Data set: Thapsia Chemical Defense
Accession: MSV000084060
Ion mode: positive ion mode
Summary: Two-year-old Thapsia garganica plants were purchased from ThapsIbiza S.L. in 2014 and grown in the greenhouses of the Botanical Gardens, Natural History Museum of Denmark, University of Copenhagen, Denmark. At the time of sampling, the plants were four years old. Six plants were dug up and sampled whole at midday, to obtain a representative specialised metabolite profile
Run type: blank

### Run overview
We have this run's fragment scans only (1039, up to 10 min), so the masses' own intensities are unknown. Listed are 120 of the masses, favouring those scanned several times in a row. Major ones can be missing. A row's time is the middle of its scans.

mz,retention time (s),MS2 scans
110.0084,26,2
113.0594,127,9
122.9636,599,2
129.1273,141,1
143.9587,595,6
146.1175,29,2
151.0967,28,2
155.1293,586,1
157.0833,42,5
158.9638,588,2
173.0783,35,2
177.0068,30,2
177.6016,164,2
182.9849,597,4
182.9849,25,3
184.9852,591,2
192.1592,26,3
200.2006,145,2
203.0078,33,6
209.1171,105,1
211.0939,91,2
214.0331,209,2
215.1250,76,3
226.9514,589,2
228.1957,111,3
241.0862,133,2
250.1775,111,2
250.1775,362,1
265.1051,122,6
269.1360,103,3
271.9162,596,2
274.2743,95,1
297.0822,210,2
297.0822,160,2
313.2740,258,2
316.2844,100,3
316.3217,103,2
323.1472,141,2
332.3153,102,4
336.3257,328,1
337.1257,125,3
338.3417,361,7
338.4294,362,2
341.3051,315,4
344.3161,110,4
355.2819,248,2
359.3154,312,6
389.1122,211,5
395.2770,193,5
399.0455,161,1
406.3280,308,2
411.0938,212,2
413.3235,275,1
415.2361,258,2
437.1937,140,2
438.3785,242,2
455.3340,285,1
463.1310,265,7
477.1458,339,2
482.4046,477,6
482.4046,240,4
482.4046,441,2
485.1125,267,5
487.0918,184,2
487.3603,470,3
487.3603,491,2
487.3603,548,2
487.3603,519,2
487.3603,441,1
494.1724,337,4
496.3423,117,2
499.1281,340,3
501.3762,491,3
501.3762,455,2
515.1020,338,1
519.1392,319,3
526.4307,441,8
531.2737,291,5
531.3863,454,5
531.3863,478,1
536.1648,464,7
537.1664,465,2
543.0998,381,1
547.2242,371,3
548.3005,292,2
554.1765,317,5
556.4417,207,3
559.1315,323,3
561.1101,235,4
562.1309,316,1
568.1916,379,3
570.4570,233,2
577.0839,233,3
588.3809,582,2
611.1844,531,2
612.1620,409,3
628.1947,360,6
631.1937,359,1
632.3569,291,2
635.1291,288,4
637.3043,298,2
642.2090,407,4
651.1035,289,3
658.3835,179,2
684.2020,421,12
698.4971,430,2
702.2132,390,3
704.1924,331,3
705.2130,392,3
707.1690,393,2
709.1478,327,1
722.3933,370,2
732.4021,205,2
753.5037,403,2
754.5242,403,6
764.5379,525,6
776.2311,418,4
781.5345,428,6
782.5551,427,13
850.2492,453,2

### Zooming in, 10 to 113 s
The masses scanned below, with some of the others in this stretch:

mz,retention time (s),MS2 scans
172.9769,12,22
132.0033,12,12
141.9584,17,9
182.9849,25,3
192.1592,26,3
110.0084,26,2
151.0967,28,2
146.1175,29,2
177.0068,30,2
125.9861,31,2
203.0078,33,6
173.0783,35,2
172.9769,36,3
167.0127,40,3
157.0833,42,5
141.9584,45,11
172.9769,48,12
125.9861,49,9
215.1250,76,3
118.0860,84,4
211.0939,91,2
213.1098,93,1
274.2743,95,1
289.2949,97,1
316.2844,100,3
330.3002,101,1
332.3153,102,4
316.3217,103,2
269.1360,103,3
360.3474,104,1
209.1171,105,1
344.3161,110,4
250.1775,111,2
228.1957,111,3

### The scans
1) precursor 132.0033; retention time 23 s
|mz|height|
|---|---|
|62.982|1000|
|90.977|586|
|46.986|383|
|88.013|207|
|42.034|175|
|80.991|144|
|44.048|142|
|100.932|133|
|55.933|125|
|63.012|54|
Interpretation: Likely inorganic or metal-containing ion. (p = 0.80)

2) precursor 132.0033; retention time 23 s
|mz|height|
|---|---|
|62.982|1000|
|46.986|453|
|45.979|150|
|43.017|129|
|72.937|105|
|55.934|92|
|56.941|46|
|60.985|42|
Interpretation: Likely inorganic or metal-containing ion. (p = 0.80)

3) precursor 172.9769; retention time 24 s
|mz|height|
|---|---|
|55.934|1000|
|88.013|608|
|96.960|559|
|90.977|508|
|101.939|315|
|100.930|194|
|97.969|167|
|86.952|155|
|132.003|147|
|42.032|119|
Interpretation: Likely inorganic or metal-containing ion. (p = 0.80)

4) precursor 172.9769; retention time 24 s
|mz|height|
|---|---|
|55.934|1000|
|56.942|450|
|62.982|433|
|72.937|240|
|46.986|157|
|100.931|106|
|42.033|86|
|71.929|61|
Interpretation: Likely inorganic or metal-containing ion. (p = 0.80)

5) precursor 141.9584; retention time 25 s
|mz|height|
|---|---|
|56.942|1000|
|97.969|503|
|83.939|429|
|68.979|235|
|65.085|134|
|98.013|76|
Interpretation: Likely inorganic or metal-containing ion. (p = 0.80)

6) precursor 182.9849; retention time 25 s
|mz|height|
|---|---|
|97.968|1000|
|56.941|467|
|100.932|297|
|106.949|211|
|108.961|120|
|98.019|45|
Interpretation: Probably not a sample metabolite as such: iron adduct ion, FeC5H7N2O2+. (p = 0.81)

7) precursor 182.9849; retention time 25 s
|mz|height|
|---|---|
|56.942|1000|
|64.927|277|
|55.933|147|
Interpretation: Likely inorganic or metal-containing ion. (p = 0.80)

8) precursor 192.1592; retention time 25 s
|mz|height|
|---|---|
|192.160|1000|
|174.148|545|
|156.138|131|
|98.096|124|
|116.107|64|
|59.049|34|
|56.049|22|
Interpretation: [M+H]+, C9H21NO3, CC(O)CN(CC(C)O)CC(C)O, Triisopropanolamine [level 2].
Assigned peaks: 59.049 C3H7O+ | 98.096 C6H12N+ | 116.107 C6H14NO+ loss of C3H8O2 | 156.138 C9H18NO+ loss of 2 H2O | 174.148 C9H20NO2+ loss of H2O | 192.160 precursor

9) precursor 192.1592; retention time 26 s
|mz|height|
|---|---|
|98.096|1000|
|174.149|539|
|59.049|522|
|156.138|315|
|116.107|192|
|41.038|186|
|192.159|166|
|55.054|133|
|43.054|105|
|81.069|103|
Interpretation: Neutral formula C9H21NO3 ([M+H]+); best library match Triisopropanolamine, SMILES CC(O)CN(CC(C)O)CC(C)O.
Assigned peaks: 41.038 C3H5+ | 43.054 C3H7+ | 55.054 C4H7+ | 59.049 C3H7O+ | 81.069 C6H9+ | 98.096 C6H12N+ | 116.107 C6H14NO+ loss of C3H8O2 | 156.138 C9H18NO+ loss of 2 H2O | 174.149 C9H20NO2+ loss of H2O | 192.159 precursor

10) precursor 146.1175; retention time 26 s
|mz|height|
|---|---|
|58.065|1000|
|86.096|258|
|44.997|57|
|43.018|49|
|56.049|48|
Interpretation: Composition C7H16NO2+; not identified further. (p = 1.00). Class: Carboxylic acids and derivatives.
Assigned peaks: 43.018 C2H3O+ | 44.997 CHO2+ | 56.049 C3H6N+ loss of C4H10O2 | 58.065 C3H8N+ loss of C4H8O2 | 86.096 C5H12N+ loss of C2H4O2

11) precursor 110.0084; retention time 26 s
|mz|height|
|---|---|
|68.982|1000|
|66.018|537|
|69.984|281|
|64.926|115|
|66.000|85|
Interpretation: Best ion formula, uncertain: CH4NO5+. Some main peaks are unassigned, so the spectrum may be mixed.

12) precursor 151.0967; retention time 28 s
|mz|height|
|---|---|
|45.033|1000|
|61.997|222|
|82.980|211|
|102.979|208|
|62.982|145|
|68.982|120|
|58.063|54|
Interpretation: Best ion formula, uncertain: C6H15O4+. (p = 0.76).
Structure candidates for C6H14O4 [M+H]+, most likely first: Triethylene glycol, OCCOCCOCCO, p=28% | none of these, p=72%
Assigned peaks: 45.033 C2H5O+

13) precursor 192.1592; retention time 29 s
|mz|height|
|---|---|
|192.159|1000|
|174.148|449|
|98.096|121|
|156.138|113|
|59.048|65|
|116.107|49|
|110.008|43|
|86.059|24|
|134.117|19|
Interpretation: [M+H]+ of C9H21NO3. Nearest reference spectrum Triisopropanolamine, C(C(C)O)N(CC(C)O)CC(C)O; the fit is partial, so an isomer is as likely.
Assigned peaks: 59.048 C3H7O+ | 98.096 C6H12N+ | 116.107 C6H14NO+ loss of C3H8O2 | 156.138 C9H18NO+ loss of 2 H2O | 174.148 C9H20NO2+ loss of H2O | 192.159 precursor

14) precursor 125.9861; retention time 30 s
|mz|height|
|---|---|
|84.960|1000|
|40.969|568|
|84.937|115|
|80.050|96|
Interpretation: Likely inorganic or metal-containing ion. (p = 0.80)

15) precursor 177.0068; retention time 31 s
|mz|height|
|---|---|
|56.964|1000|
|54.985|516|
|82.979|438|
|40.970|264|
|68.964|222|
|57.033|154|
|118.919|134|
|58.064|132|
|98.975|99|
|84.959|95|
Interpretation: Likely inorganic or metal-containing ion. (p = 0.80)

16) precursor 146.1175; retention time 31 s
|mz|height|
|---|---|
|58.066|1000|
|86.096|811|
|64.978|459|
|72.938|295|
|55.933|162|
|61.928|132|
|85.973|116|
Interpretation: Composition C7H16NO2+; not identified further. (p = 0.99).
Assigned peaks: 58.066 C3H8N+ loss of C4H8O2 | 86.096 C5H12N+ loss of C2H4O2

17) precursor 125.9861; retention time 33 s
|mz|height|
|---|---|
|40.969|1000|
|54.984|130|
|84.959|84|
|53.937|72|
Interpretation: Likely inorganic or metal-containing ion. A better scan would help confirm this. (p = 0.58)

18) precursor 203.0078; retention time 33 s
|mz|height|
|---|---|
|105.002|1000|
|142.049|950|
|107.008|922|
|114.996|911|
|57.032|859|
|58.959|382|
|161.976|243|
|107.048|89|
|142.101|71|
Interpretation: Small ions: 57.032 C3H5O+.

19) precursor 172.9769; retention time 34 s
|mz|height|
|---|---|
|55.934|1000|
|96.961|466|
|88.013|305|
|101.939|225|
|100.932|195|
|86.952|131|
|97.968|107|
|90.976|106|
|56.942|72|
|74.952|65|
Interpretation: Likely inorganic or metal-containing ion. (p = 0.80)

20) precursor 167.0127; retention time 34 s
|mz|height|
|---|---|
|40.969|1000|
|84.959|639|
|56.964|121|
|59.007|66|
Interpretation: Likely inorganic or metal-containing ion. (p = 0.80)

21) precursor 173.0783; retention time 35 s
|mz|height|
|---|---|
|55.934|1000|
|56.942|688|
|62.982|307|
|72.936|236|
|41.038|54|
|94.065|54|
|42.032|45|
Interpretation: Likely inorganic or metal-containing ion. (p = 0.80)

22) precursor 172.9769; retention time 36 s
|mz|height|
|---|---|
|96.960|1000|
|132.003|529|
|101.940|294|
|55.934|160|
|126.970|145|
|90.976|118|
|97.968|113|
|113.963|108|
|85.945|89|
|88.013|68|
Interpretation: Likely inorganic or metal-containing ion. (p = 0.80)

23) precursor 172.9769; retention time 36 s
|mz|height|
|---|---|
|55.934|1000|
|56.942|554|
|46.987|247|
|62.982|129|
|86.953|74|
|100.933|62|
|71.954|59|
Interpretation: Likely inorganic or metal-containing ion. (p = 0.80)

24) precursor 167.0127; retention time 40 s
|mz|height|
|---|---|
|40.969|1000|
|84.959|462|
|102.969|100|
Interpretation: Likely inorganic or metal-containing ion. (p = 0.80)

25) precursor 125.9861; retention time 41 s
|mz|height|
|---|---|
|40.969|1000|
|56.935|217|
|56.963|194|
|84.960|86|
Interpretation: Likely inorganic or metal-containing ion. (p = 0.80)

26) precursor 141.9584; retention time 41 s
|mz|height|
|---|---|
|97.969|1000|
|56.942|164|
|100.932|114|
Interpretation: Likely inorganic or metal-containing ion. (p = 0.80)

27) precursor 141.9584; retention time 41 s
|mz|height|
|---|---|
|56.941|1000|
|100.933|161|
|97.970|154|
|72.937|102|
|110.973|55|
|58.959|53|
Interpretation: Likely inorganic or metal-containing ion. (p = 0.80)

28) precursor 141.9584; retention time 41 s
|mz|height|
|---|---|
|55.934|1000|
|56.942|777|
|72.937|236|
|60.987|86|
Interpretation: Likely inorganic or metal-containing ion. (p = 0.80)

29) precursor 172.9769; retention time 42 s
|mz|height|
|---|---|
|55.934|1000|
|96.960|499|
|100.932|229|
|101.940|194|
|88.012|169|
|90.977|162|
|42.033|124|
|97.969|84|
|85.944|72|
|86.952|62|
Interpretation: Likely inorganic or metal-containing ion. (p = 0.80)

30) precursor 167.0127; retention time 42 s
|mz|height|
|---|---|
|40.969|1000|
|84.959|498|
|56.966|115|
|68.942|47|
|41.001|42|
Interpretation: Likely inorganic or metal-containing ion. (p = 0.80)

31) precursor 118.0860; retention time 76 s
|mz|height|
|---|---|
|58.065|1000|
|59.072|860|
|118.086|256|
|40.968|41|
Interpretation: Composition C5H12NO2+; not identified further. (p = 1.00). Class: Carboxylic acids and derivatives.
Assigned peaks: 58.065 C3H8N+ loss of C2H4O2 | 118.086 precursor

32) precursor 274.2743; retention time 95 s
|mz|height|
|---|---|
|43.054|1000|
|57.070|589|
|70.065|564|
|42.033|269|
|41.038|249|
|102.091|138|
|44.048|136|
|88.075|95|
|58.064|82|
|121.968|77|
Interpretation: Composition C16H36NO2+; not identified further. (p = 1.00).
Structure candidates, most likely first: Lauryldiethanolamine, CCCCCCCCCCCCN(CCO)CCO as [M+H]+, p=37% | Palmitic acid, CCCCCCCCCCCCCCCC(=O)O as [M+NH4]+, p=12% | none of these, p=51%
Assigned peaks: 41.038 C3H5+ | 42.033 C2H4N+ | 43.054 C3H7+ | 44.048 C2H6N+ | 57.070 C4H9+ | 58.064 C3H8N+ | 70.065 C4H8N+ | 88.075 C4H10NO+ | 102.091 C5H12NO+

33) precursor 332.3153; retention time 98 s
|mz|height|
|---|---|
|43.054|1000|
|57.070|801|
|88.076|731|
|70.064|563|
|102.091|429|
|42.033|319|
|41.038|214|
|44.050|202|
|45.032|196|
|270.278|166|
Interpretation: Composition C19H42NO3+; not identified further. (p = 1.00). Class: Organonitrogen compounds.
Assigned peaks: 41.038 C3H5+ | 42.033 C2H4N+ | 43.054 C3H7+ | 44.050 C2H6N+ | 45.032 C2H5O+ | 57.070 C4H9+ | 70.064 C4H8N+ | 88.076 C4H10NO+ | 102.091 C5H12NO+ | 270.278 C17H36NO+ loss of C2H6O2

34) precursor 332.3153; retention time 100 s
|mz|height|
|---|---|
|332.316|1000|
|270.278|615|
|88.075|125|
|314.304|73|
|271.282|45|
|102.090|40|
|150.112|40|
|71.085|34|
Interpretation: Ion C19H42NO3+, likely [M+H]+ of C19H41NO3; structure open. (p = 0.87). Class: Organonitrogen compounds.
Structure candidates for C19H41NO3 [M+H]+, most likely first: CCCCCCCCCCCCCN(CCO)CCOCCO (in silico), p=20% | none of these, p=80%
Assigned peaks: 71.085 C5H11+ | 88.075 C4H10NO+ | 102.090 C5H12NO+ | 150.112 C6H16NO3+ | 270.278 C17H36NO+ loss of C2H6O2 | 314.304 C19H40NO2+ loss of H2O | 332.316 precursor

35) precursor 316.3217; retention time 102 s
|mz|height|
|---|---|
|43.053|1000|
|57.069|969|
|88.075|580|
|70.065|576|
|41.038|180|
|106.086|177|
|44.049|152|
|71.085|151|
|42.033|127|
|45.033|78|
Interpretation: Ion C19H42NO2+, likely [M+H]+ of C19H41NO2; structure open. (p = 0.94). Class: Organonitrogen compounds.
Structure candidates for C19H41NO2 [M+H]+, most likely first: 2-[2-hydroxyethyl(pentadecyl)amino]ethanol, CCCCCCCCCCCCCCCN(CCO)CCO, p=44% | 2-[2-hydroxyethyl(13-methyltetradecyl)amino]ethanol, CC(C)CCCCCCCCCCCCN(CCO)CCO, p=4% | none of these, p=52%
Assigned peaks: 41.038 C3H5+ | 42.033 C2H4N+ | 43.053 C3H7+ | 44.049 C2H6N+ | 45.033 C2H5O+ | 57.069 C4H9+ | 70.065 C4H8N+ | 71.085 C5H11+ | 88.075 C4H10NO+ | 106.086 C4H12NO2+

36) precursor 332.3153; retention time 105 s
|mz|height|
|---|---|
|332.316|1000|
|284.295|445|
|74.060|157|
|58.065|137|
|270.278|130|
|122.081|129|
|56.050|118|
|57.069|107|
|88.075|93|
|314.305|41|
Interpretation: Composition C19H42NO3+; not identified further. (p = 0.94). Class: Organonitrogen compounds.
Assigned peaks: 56.050 C3H6N+ | 57.069 C4H9+ | 58.065 C3H8N+ | 74.060 C3H8NO+ | 88.075 C4H10NO+ | 122.081 C4H12NO3+ | 270.278 C17H36NO+ loss of C2H6O2 | 284.295 C18H38NO+ loss of CH4O2 | 314.305 C19H40NO2+ loss of H2O | 332.316 precursor

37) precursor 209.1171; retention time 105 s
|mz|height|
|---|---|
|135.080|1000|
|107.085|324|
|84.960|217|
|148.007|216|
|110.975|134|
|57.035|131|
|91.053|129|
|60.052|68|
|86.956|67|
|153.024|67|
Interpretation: Ion C12H17O3+, likely [M+H]+ of C12H16O3; structure open. (p = 0.82).
Assigned peaks: 91.053 C7H7+ | 107.085 C8H11+ | 135.080 C9H11O+ loss of C3H6O2

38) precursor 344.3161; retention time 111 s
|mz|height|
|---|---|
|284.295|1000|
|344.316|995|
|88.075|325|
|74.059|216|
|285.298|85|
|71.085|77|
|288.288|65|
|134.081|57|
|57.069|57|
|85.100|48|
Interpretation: Ion C20H42NO3+, likely [M+H]+ of C20H41NO3; structure open. (p = 0.92).
Assigned peaks: 57.069 C4H9+ | 71.085 C5H11+ | 74.059 C3H8NO+ | 85.100 C6H13+ | 88.075 C4H10NO+ | 134.081 C5H12NO3+ | 284.295 C18H38NO+ loss of C2H4O2 | 288.288 C17H38NO2+ loss of C3H4O | 344.316 precursor

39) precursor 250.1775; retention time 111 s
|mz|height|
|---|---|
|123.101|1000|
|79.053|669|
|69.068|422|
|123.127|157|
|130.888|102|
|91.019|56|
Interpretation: Ion C13H25NNaO2+, likely [M+Na]+ of C13H25NO2; structure open. This ion alone may not settle the call. (p = 0.91).
Assigned peaks: 79.053 C6H7+

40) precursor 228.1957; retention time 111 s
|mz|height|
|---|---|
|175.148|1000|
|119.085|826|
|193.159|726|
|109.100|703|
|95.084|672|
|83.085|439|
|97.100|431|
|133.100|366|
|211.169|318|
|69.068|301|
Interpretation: Comes out with scan 39, and the two masses fit one molecule, C13H25NO2, as [M+Na]+ there and [M+H]+ here. That would make the ion C13H26NO2+.
Assigned peaks: 83.085 C6H11+ | 95.084 C7H11+ | 97.100 C7H13+ | 109.100 C8H13+ | 119.085 C9H11+ | 133.100 C10H13+ | 175.148 C13H19+ loss of 2 H2O + NH3 | 193.159 C13H21O+ loss of H2O + NH3 | 211.169 C13H23O2+ loss of NH3

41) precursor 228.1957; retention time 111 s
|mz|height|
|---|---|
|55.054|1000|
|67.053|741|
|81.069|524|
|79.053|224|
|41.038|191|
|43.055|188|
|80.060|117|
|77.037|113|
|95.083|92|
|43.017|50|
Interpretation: Appears at about the same time as scan 39, and together they fit one molecule, C13H25NO2, as [M+Na]+ there and [M+H]+ here. So this ion is probably C13H26NO2+.
Assigned peaks: 41.038 C3H5+ | 43.017 C2H3O+ | 43.055 C3H7+ | 55.054 C4H7+ | 67.053 C5H7+ | 79.053 C6H7+ | 81.069 C6H9+

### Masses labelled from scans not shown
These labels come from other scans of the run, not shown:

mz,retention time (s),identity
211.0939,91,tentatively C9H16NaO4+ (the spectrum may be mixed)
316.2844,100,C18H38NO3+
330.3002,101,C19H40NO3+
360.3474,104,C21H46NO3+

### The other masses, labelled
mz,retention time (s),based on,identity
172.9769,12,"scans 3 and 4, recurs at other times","probably an inorganic or metal-containing ion (perhaps background, or a peak's tail)"
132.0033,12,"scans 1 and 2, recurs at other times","probably an inorganic or metal-containing ion (perhaps background, or a peak's tail)"
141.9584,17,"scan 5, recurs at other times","probably an inorganic or metal-containing ion (perhaps background, or a peak's tail)"
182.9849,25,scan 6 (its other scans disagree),probably an iron adduct ion
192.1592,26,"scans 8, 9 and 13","putatively Triisopropanolamine, C9H21NO3 [M+H]+, usually a lab contaminant"
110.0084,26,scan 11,tentatively CH4NO5+ (the spectrum may be mixed)
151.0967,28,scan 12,tentatively C6H15O4+
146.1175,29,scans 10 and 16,C7H16NO2+
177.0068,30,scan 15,probably an inorganic or metal-containing ion
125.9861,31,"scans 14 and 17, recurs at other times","probably an inorganic or metal-containing ion (perhaps background, or a peak's tail)"
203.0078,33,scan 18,unlabelled
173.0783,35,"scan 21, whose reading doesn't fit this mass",unlabelled
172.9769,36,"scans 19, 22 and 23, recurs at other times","probably an inorganic or metal-containing ion (perhaps background, or a peak's tail)"
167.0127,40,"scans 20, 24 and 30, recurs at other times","probably an inorganic or metal-containing ion (perhaps background, or a peak's tail)"
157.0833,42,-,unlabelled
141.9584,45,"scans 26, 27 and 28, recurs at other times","probably an inorganic or metal-containing ion (perhaps background, or a peak's tail)"
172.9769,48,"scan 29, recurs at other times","probably an inorganic or metal-containing ion (perhaps background, or a peak's tail)"
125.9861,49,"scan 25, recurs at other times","probably an inorganic or metal-containing ion (perhaps background, or a peak's tail)"
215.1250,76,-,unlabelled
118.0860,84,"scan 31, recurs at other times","C5H12NO2+ (perhaps background, or a peak's tail)"
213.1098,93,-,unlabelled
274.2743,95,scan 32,C16H36NO2+
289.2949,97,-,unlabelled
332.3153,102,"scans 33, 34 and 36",probably C19H41NO3 [M+H]+
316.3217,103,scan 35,probably C19H41NO2 [M+H]+
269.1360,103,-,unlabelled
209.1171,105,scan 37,probably C12H16O3 [M+H]+
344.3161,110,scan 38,probably C20H41NO3 [M+H]+
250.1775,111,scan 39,probably C13H25NO2 [M+Na]+
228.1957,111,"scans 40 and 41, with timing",probably [M+H]+ of the molecule that gives 250.1775 (C13H25NO2)

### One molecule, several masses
- At 111 s, 2 masses probably come from one molecule, C13H25NO2: 250.1775 [M+Na]+ and 228.1957 [M+H]+.